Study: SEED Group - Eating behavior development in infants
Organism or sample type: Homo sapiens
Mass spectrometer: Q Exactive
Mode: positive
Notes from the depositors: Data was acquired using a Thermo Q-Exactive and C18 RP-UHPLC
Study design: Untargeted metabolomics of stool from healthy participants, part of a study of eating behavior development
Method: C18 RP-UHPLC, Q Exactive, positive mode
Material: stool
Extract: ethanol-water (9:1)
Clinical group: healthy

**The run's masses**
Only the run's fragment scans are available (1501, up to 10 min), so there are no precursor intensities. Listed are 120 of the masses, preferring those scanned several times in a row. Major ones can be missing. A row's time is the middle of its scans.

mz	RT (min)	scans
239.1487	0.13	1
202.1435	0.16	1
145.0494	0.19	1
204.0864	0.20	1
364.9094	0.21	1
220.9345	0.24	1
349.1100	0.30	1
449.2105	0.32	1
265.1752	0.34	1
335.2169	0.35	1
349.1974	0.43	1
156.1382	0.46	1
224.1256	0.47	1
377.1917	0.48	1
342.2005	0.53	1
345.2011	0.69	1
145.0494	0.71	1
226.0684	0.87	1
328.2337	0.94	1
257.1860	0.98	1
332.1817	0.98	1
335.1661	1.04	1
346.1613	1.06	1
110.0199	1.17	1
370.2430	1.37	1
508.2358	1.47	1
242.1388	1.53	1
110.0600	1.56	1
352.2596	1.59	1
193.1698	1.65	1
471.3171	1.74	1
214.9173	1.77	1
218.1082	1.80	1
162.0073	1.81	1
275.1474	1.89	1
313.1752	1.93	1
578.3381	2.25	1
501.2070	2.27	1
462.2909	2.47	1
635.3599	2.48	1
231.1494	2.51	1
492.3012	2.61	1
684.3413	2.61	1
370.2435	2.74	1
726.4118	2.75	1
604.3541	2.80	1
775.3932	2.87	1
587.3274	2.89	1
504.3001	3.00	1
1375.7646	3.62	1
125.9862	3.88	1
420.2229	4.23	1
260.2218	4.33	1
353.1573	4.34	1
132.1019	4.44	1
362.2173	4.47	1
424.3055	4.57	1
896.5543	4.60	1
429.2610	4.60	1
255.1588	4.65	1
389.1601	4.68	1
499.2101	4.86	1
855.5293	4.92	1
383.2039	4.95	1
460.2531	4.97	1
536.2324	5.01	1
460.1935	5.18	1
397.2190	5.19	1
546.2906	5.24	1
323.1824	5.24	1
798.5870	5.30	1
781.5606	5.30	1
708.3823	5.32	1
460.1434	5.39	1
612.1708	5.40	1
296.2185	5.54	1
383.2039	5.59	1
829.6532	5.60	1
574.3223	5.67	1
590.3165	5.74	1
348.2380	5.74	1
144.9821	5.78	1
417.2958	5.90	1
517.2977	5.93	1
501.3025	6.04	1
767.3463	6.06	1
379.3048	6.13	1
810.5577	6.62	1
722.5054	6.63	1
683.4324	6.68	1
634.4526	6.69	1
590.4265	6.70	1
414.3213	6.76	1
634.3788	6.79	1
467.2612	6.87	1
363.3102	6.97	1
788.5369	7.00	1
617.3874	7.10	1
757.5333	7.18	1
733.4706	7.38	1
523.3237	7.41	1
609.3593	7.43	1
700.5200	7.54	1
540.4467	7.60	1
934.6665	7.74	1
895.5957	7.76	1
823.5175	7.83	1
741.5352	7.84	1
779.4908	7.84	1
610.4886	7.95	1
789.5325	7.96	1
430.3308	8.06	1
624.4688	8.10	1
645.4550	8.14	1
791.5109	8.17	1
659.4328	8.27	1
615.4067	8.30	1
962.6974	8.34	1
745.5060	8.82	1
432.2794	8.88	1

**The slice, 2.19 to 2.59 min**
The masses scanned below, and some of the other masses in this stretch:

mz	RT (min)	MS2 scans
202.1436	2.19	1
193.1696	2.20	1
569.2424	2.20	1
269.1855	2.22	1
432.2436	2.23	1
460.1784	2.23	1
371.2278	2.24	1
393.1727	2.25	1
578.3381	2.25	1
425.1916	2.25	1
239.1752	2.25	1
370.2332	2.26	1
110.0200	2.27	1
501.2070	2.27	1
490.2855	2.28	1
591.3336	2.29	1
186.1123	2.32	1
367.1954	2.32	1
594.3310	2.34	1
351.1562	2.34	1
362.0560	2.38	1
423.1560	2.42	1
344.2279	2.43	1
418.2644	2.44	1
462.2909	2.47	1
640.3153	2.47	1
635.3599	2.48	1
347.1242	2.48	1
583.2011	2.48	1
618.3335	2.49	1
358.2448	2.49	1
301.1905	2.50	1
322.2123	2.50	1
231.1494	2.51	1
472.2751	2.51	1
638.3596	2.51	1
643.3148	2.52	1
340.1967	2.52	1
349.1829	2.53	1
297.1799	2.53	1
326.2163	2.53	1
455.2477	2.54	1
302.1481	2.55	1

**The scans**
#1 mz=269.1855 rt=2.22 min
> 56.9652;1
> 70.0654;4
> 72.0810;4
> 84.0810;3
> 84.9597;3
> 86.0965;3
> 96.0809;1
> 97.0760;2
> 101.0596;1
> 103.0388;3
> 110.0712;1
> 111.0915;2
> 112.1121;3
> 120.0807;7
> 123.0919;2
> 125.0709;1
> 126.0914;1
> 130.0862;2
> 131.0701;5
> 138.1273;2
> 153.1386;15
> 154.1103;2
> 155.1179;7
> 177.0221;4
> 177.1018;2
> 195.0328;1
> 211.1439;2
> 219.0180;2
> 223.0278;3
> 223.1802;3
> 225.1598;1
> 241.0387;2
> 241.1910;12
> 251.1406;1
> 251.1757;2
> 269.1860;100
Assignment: Likely formula C14H24N2O3 ([M+H]+, ion C14H25N2O3+).
Annotated peaks: 70.0654 C4H8N+; 72.0810 C4H10N+; 84.0810 C5H10N+; 86.0965 C5H12N+; 96.0809 C6H10N+; 97.0760 C5H9N2+; 101.0596 C5H9O2+; 103.0388 C4H7O3+; 111.0915 C6H11N2+; 112.1121 C7H14N+; 120.0807 C8H10N+; 123.0919 C7H11N2+; 125.0709 C6H9N2O+; 126.0914 C7H12NO+; 130.0862 C6H12NO2+; 131.0701 C6H11O3+; 138.1273 C9H16N+; 153.1386 C9H17N2+; 155.1179 C8H15N2O+; 211.1439 C11H19N2O2+ (loss of C3H6O); 223.1802 C13H23N2O+ (loss of CH2O2); 225.1598 C12H21N2O2+ (loss of C2H4O); 241.1910 C13H25N2O2+ (loss of CO); 251.1757 C14H23N2O2+ (loss of H2O); 269.1860 precursor

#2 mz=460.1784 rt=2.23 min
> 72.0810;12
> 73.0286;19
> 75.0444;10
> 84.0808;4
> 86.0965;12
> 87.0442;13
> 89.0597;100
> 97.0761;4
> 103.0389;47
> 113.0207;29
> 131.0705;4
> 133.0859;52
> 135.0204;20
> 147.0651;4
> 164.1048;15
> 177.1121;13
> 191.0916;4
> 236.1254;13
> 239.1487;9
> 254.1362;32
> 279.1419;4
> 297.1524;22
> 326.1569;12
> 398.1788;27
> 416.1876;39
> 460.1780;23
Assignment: Ion formula C18H31NNaO11+; adduct and structure open. This ion alone may not settle the call.
Annotated peaks: 72.0810 C4H10N+; 73.0286 C3H5O2+; 75.0444 C3H7O2+; 84.0808 C5H10N+; 86.0965 C5H12N+; 87.0442 C4H7O2+; 89.0597 C4H9O2+; 103.0389 C4H7O3+; 113.0207 C3H6NaO3+; 131.0705 C6H11O3+; 147.0651 C6H11O4+; 164.1048 C8H15NNaO+; 177.1121 C8H17O4+; 191.0916 C8H15O5+; 236.1254 C11H19NNaO3+; 239.1487 C10H23O6+; 254.1362 C11H21NNaO4+; 326.1569 C14H25NNaO6+; 398.1788 C17H29NNaO8+ (loss of CH2O3); 416.1876 C17H31NNaO9+ (loss of CO2); 460.1780 precursor

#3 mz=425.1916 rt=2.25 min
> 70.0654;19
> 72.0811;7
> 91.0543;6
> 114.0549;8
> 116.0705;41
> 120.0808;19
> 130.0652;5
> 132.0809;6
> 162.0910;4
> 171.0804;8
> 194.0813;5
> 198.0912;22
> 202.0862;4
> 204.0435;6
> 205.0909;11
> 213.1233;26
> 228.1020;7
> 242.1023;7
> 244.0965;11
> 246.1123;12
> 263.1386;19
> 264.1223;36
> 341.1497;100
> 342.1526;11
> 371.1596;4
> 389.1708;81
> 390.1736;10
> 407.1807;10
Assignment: Likely formula C20H28N2O8 ([M+H]+, ion C20H29N2O8+). Likely class: Carboxylic acids and derivatives.
Candidates for C20H28N2O8 [M+H]+, with the chance of each: O=C(CNC(Cc1ccccc1)C(=O)N1CCCC1C(=O)O)C(O)C(O)C(O)CO (in silico): 13%; O=C(O)C1CCCN1C(=O)C(Cc1ccccc1)NCC1(O)OC(CO)C(O)C1O (in silico): 4%; none of these: 83%
Annotated peaks: 70.0654 C4H8N+; 72.0811 C4H10N+; 91.0543 C7H7+; 114.0549 C5H8NO2+; 116.0705 C5H10NO2+; 120.0808 C8H10N+; 130.0652 C9H8N+; 132.0809 C9H10N+; 162.0910 C10H12NO+; 171.0804 C12H11O+; 194.0813 C10H12NO3+; 198.0912 C13H12NO+; 202.0862 C12H12NO2+; 213.1233 C10H17N2O3+; 228.1020 C14H14NO2+; 242.1023 C11H16NO5+; 244.0965 C14H14NO3+; 246.1123 C14H16NO3+; 263.1386 C14H19N2O3+; 264.1223 C14H18NO4+; 341.1497 C19H21N2O4+; 371.1596 C20H23N2O5+ (loss of 3 H2O); 389.1708 C20H25N2O6+ (loss of 2 H2O); 407.1807 C20H27N2O7+ (loss of H2O)

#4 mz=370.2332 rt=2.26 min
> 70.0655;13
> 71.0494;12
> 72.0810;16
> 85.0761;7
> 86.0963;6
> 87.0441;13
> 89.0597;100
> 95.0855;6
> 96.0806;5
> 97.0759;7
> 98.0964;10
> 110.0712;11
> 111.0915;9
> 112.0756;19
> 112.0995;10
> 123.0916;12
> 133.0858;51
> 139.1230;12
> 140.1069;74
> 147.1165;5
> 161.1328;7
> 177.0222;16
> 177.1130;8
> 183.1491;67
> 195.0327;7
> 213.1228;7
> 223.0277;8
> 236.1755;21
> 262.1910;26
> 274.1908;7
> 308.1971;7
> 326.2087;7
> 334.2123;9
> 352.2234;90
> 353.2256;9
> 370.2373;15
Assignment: Best ion formula, uncertain: C18H32N3O5+.
Annotated peaks: 70.0655 C4H8N+; 71.0494 C4H7O+; 72.0810 C4H10N+; 85.0761 C4H9N2+; 86.0963 C5H12N+; 87.0441 C4H7O2+; 95.0855 C7H11+; 96.0806 C6H10N+; 97.0759 C5H9N2+; 98.0964 C6H12N+; 110.0712 C5H8N3+; 111.0915 C6H11N2+; 112.0756 C6H10NO+; 123.0916 C7H11N2+; 139.1230 C8H15N2+; 140.1069 C8H14NO+; 147.1165 C11H15+; 161.1328 C12H17+; 183.1491 C10H19N2O+; 213.1228 C10H17N2O3+; 236.1755 C13H22N3O+; 262.1910 C15H24N3O+; 274.1908 C16H24N3O+; 308.1971 C16H26N3O3+ (loss of C2H6O2); 334.2123 C18H28N3O3+ (loss of 2 H2O); 352.2234 C18H30N3O4+ (loss of H2O); 370.2373 precursor

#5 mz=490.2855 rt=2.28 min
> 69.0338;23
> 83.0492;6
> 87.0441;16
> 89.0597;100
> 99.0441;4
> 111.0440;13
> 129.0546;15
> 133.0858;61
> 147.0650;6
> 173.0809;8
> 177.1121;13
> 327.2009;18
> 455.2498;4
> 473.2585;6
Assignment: Likely formula C20H40O12 ([M+NH4]+, ion C20H44NO12+). Likely class: Organooxygen compounds.
Annotated peaks: 69.0338 C4H5O+; 83.0492 C5H7O+; 87.0441 C4H7O2+; 89.0597 C4H9O2+; 99.0441 C5H7O2+; 111.0440 C6H7O2+; 129.0546 C6H9O3+; 147.0650 C6H11O4+; 173.0809 C8H13O4+; 177.1121 C8H17O4+; 327.2009 C14H31O8+; 455.2498 C20H39O11+ (loss of H2O + NH3); 473.2585 C20H41O12+ (loss of NH3)

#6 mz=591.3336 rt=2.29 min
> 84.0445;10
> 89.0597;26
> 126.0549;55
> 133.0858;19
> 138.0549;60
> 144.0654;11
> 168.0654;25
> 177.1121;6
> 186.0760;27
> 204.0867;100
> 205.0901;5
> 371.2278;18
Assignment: Likely formula C24H47NO14 ([M+NH4]+, ion C24H51N2O14+). Likely class: Organooxygen compounds.
Candidates for C24H47NO14 [M+NH4]+, with the chance of each: CC(=O)NC1C(OCCOCCOCCOCCOCCOCCOCCOCCO)OC(CO)C(O)C1O (in silico): 16%; none of these: 84%
Annotated peaks: 84.0445 C4H6NO+; 89.0597 C4H9O2+; 126.0549 C6H8NO2+; 138.0549 C7H8NO2+; 144.0654 C6H10NO3+; 168.0654 C8H10NO3+; 177.1121 C8H17O4+; 186.0760 C8H12NO4+; 204.0867 C8H14NO5+; 371.2278 C16H35O9+

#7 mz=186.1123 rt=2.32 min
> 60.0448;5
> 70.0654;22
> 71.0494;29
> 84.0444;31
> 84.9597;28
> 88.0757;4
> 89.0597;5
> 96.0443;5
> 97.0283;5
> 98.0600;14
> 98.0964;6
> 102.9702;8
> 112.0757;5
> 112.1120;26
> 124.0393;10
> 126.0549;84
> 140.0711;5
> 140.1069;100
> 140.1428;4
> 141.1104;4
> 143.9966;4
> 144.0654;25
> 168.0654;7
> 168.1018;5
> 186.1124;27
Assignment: Likely formula C9H15NO3 ([M+H]+, ion C9H16NO3+).
Annotated peaks: 60.0448 C2H6NO+; 70.0654 C4H8N+; 71.0494 C4H7O+; 84.0444 C4H6NO+; 88.0757 C4H10NO+ (loss of C5H6O2); 89.0597 C4H9O2+ (loss of C5H7NO); 96.0443 C5H6NO+ (loss of C4H10O2); 97.0283 C5H5O2+ (loss of C4H11NO); 98.0600 C5H8NO+ (loss of C4H8O2); 98.0964 C6H12N+ (loss of C3H4O3); 112.0757 C6H10NO+ (loss of C3H6O2); 112.1120 C7H14N+ (loss of C2H2O3); 124.0393 C6H6NO2+; 126.0549 C6H8NO2+ (loss of C3H8O); 140.0711 C7H10NO2+ (loss of C2H6O); 140.1069 C8H14NO+ (loss of CH2O2); 144.0654 C6H10NO3+ (loss of C3H6); 168.1018 C9H14NO2+ (loss of H2O); 186.1124 precursor

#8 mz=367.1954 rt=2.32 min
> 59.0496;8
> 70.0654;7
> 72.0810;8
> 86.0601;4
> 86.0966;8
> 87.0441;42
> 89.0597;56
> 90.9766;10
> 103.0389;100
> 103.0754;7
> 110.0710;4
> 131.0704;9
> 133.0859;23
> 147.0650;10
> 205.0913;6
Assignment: Likely formula C16H30O9 ([M+H]+, ion C16H31O9+).
Candidates for C16H30O9 [M+H]+, with the chance of each: O=C1COCCOCCOCCOCCOCCOCCOCCO1 (in silico): 17%; none of these: 83%
Annotated peaks: 59.0496 C3H7O+; 87.0441 C4H7O2+; 89.0597 C4H9O2+; 103.0389 C4H7O3+; 103.0754 C5H11O2+; 131.0704 C6H11O3+; 147.0650 C6H11O4+

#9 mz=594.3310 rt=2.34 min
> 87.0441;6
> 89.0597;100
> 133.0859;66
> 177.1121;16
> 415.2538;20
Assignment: Likely formula C24H48O15 ([M+NH4]+, ion C24H52NO15+). Likely class: Organooxygen compounds.
Candidates for C24H48O15 [M+NH4]+, with the chance of each: OCCOCCOCCOCCOCCOCCOCCOCCOCCOC1OC(CO)C(O)C(O)C1O (in silico): 21%; none of these: 79%
Annotated peaks: 87.0441 C4H7O2+; 89.0597 C4H9O2+; 177.1121 C8H17O4+; 415.2538 C18H39O10+

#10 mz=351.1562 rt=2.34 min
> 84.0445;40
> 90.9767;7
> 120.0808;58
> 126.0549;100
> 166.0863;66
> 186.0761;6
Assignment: Best ion formula, uncertain: C17H23N2O6+. Likely class: Carboxylic acids and derivatives.
Annotated peaks: 84.0445 C4H6NO+; 120.0808 C8H10N+; 126.0549 C6H8NO2+; 166.0863 C9H12NO2+; 186.0761 C8H12NO4+

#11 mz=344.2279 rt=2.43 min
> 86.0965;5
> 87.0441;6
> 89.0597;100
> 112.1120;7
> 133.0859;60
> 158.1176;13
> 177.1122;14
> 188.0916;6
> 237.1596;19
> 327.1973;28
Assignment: C14H30O8, seen as [M+NH4]+; assigned to heptaethylene glycol, OCCOCCOCCOCCOCCOCCOCCO. Likely class: Organooxygen compounds.
Candidates for C14H30O8 [M+NH4]+, with the chance of each: heptaethylene glycol, OCCOCCOCCOCCOCCOCCOCCO: 93%; none of these: 7%
Annotated peaks: 87.0441 C4H7O2+; 89.0597 C4H9O2+; 158.1176 C8H16NO2+; 177.1122 C8H17O4+; 188.0916 C8H14NO4+

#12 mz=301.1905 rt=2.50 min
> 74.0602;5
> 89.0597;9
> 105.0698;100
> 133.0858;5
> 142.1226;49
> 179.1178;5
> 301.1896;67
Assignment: Ion formula C18H25N2O2+; adduct and structure open.
Annotated peaks: 74.0602 C3H8NO+; 105.0698 C8H9+; 142.1226 C8H16NO+; 179.1178 C10H15N2O+; 301.1896 precursor

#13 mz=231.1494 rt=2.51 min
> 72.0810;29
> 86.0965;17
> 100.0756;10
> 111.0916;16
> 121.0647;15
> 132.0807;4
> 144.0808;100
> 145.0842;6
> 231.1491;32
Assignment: Likely formula C14H18N2O ([M+H]+, ion C14H19N2O+). Likely class: Indoles and derivatives.
Annotated peaks: 72.0810 C4H10N+; 86.0965 C5H12N+; 100.0756 C5H10NO+; 111.0916 C6H11N2+; 121.0647 C8H9O+; 132.0807 C9H10N+ (loss of C5H9NO); 144.0808 C10H10N+ (loss of C4H9NO); 231.1491 precursor

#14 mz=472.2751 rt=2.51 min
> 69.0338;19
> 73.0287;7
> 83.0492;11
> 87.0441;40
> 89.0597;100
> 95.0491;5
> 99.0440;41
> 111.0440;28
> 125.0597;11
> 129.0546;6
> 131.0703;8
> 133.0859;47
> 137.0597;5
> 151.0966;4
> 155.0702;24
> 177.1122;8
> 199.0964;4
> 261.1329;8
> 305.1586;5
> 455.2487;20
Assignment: Likely formula C20H38O11 ([M+NH4]+, ion C20H42NO11+).
Candidates for C20H38O11 [M+NH4]+, with the chance of each: OCCOCCOCCOCCOC1COC2C(OCCOCCOCCO)COC12 (in silico): 12%; OCCOCCOCCOCCOC=COC=COCCOCCOCCOCCO (in silico): 3%; none of these: 85%
Annotated peaks: 69.0338 C4H5O+; 73.0287 C3H5O2+; 83.0492 C5H7O+; 87.0441 C4H7O2+; 89.0597 C4H9O2+; 95.0491 C6H7O+; 99.0440 C5H7O2+; 111.0440 C6H7O2+; 125.0597 C7H9O2+; 129.0546 C6H9O3+; 131.0703 C6H11O3+; 137.0597 C8H9O2+; 151.0966 C6H15O4+; 155.0702 C8H11O3+; 177.1122 C8H17O4+; 199.0964 C10H15O4+; 455.2487 C20H39O11+ (loss of NH3)

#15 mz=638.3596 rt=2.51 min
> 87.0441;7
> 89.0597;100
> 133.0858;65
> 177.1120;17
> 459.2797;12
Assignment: Likely formula C26H52O16 ([M+NH4]+, ion C26H56NO16+). Likely class: Organooxygen compounds.
Candidates for C26H52O16 [M+NH4]+, with the chance of each: OCCOCCOCCOCCOCCOCCOCCOCCOCCOCCOC1OC(CO)C(O)C(O)C1O (in silico): 18%; OCCOCCOCCOCCOCCOCCOCCOCCOCCOCCOCC1OC(O)C(O)C(O)C1O: 4%; none of these: 78%
Annotated peaks: 87.0441 C4H7O2+; 89.0597 C4H9O2+; 177.1120 C8H17O4+; 459.2797 C20H43O11+

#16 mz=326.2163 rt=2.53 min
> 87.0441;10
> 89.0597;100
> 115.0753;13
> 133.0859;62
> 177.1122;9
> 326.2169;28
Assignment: Likely formula C14H28O7 ([M+NH4]+, ion C14H32NO7+).
Candidates, with the chance of each: 21-Crown-7, C1COCCOCCOCCOCCOCCOCCO1 as [M+NH4]+: 45%; C=COCCOCCOCCOCCOCCOCCO as [M+NH4]+: 12%; 2-methyl-1,3,6,9,12,15,18-heptaoxacycloicosane, CC1OCCOCCOCCOCCOCCOCCO1 as [M+NH4]+: 7%; NCCOCCOCCOCCOCCOCCOCCO as [M+H]+: 3%; none of these: 33%
Annotated peaks: 87.0441 C4H7O2+; 89.0597 C4H9O2+; 115.0753 C6H11O2+; 177.1122 C8H17O4+; 326.2169 precursor

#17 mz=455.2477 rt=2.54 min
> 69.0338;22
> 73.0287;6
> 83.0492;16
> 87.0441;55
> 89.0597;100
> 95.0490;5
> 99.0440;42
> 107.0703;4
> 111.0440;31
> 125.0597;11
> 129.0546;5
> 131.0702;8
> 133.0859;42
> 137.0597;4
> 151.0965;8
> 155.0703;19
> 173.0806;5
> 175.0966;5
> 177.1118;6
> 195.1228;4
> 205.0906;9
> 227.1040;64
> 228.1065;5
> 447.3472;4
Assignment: Elutes with scan 14, and together they fit one molecule, C20H38O11, as [M+NH4]+ there and [M+H]+ here. That would make the ion C20H39O11+.
Annotated peaks: 69.0338 C4H5O+; 73.0287 C3H5O2+; 83.0492 C5H7O+; 87.0441 C4H7O2+; 89.0597 C4H9O2+; 95.0490 C6H7O+; 99.0440 C5H7O2+; 107.0703 C4H11O3+; 111.0440 C6H7O2+; 125.0597 C7H9O2+; 129.0546 C6H9O3+; 131.0702 C6H11O3+; 137.0597 C8H9O2+; 151.0965 C6H15O4+; 155.0703 C8H11O3+; 173.0806 C8H13O4+; 175.0966 C8H15O4+; 177.1118 C8H17O4+; 195.1228 C8H19O5+

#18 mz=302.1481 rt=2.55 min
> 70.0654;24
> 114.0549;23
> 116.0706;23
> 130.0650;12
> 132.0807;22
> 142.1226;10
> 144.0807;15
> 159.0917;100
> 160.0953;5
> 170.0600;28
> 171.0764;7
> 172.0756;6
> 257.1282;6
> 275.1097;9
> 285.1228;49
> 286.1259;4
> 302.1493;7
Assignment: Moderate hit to trp-pro, NC(Cc1c[nH]c2ccccc12)C(=O)N1CCCC1C(=O)O; C16H19N3O3 as [M+H]+. The formula is firmer than the structure. Class: Organic acids and derivatives / Carboxylic acids and derivatives.
Annotated peaks: 132.0807 C9H10N+; 144.0807 C10H10N+; 159.0917 C10H11N2+; 170.0600 C11H8NO+; 257.1282 C15H17N2O2+ (loss of CH3NO); 285.1228 C16H17N2O3+ (loss of NH3); 302.1493 precursor

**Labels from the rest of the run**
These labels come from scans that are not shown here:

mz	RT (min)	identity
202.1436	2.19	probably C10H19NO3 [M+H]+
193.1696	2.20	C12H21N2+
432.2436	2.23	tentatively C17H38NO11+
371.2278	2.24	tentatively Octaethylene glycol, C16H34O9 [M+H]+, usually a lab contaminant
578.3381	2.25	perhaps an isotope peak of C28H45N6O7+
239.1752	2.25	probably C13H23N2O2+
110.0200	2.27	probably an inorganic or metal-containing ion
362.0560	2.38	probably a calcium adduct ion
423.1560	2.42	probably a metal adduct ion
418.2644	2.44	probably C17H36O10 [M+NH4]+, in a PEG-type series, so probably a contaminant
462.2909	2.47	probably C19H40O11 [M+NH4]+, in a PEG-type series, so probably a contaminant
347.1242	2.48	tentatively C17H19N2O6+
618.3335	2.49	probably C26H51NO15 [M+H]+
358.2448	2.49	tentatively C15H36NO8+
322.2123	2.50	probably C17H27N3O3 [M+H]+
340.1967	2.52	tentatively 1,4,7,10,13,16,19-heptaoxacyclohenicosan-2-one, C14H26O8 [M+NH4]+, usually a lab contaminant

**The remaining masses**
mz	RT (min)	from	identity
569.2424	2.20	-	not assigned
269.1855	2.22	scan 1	probably C14H24N2O3 [M+H]+
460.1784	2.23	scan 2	probably C18H31NNaO11+
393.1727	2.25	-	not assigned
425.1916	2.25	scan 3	probably C20H28N2O8 [M+H]+
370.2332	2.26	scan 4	tentatively C18H32N3O5+
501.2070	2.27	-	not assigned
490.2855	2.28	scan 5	probably C20H40O12 [M+NH4]+
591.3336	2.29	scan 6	probably C24H47NO14 [M+NH4]+
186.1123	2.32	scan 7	probably C9H15NO3 [M+H]+
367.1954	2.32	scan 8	probably C16H30O9 [M+H]+
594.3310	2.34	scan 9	probably C24H48O15 [M+NH4]+, in a PEG-type series, so probably a contaminant
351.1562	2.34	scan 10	tentatively C17H23N2O6+
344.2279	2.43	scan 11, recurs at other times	heptaethylene glycol, C14H30O8 [M+NH4]+, usually a lab contaminant (perhaps background, or a peak's tail)
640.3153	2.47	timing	probably [M+Na]+ of the molecule that gives 618.3335 (C26H51NO15)
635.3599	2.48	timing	probably [M+NH4]+ of the molecule that gives 618.3335 (C26H51NO15)
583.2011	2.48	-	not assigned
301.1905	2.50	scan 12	C18H25N2O2+
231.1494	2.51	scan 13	probably C14H18N2O [M+H]+
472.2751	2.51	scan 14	probably C20H38O11 [M+NH4]+, in a PEG-type series, so probably a contaminant
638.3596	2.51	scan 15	probably C26H52O16 [M+NH4]+, in a PEG-type series, so probably a contaminant
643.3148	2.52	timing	probably [M+Na]+ of the molecule that gives 638.3596 (C26H52O16), in a PEG-type series, so probably a contaminant
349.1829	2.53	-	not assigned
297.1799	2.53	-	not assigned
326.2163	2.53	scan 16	probably C14H28O7 [M+NH4]+
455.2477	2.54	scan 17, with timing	probably [M+H]+ of the molecule that gives 472.2751 (C20H38O11), in a PEG-type series, so probably a contaminant
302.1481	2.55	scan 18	tentatively trp-pro or an isomer, C16H19N3O3 [M+H]+

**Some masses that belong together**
- At 2.49 min, 3 masses probably come from one molecule, C26H51NO15: 618.3335 [M+H]+, 640.3153 [M+Na]+ and 635.3599 [M+NH4]+.
- At 2.51 min, 2 masses probably come from one molecule, C20H38O11, in a PEG-type series, so probably a contaminant: 472.2751 [M+NH4]+ and 455.2477 [M+H]+.
- At 2.51 min, 2 masses probably come from one molecule, C26H52O16, in a PEG-type series, so probably a contaminant: 638.3596 [M+NH4]+ and 643.3148 [M+Na]+.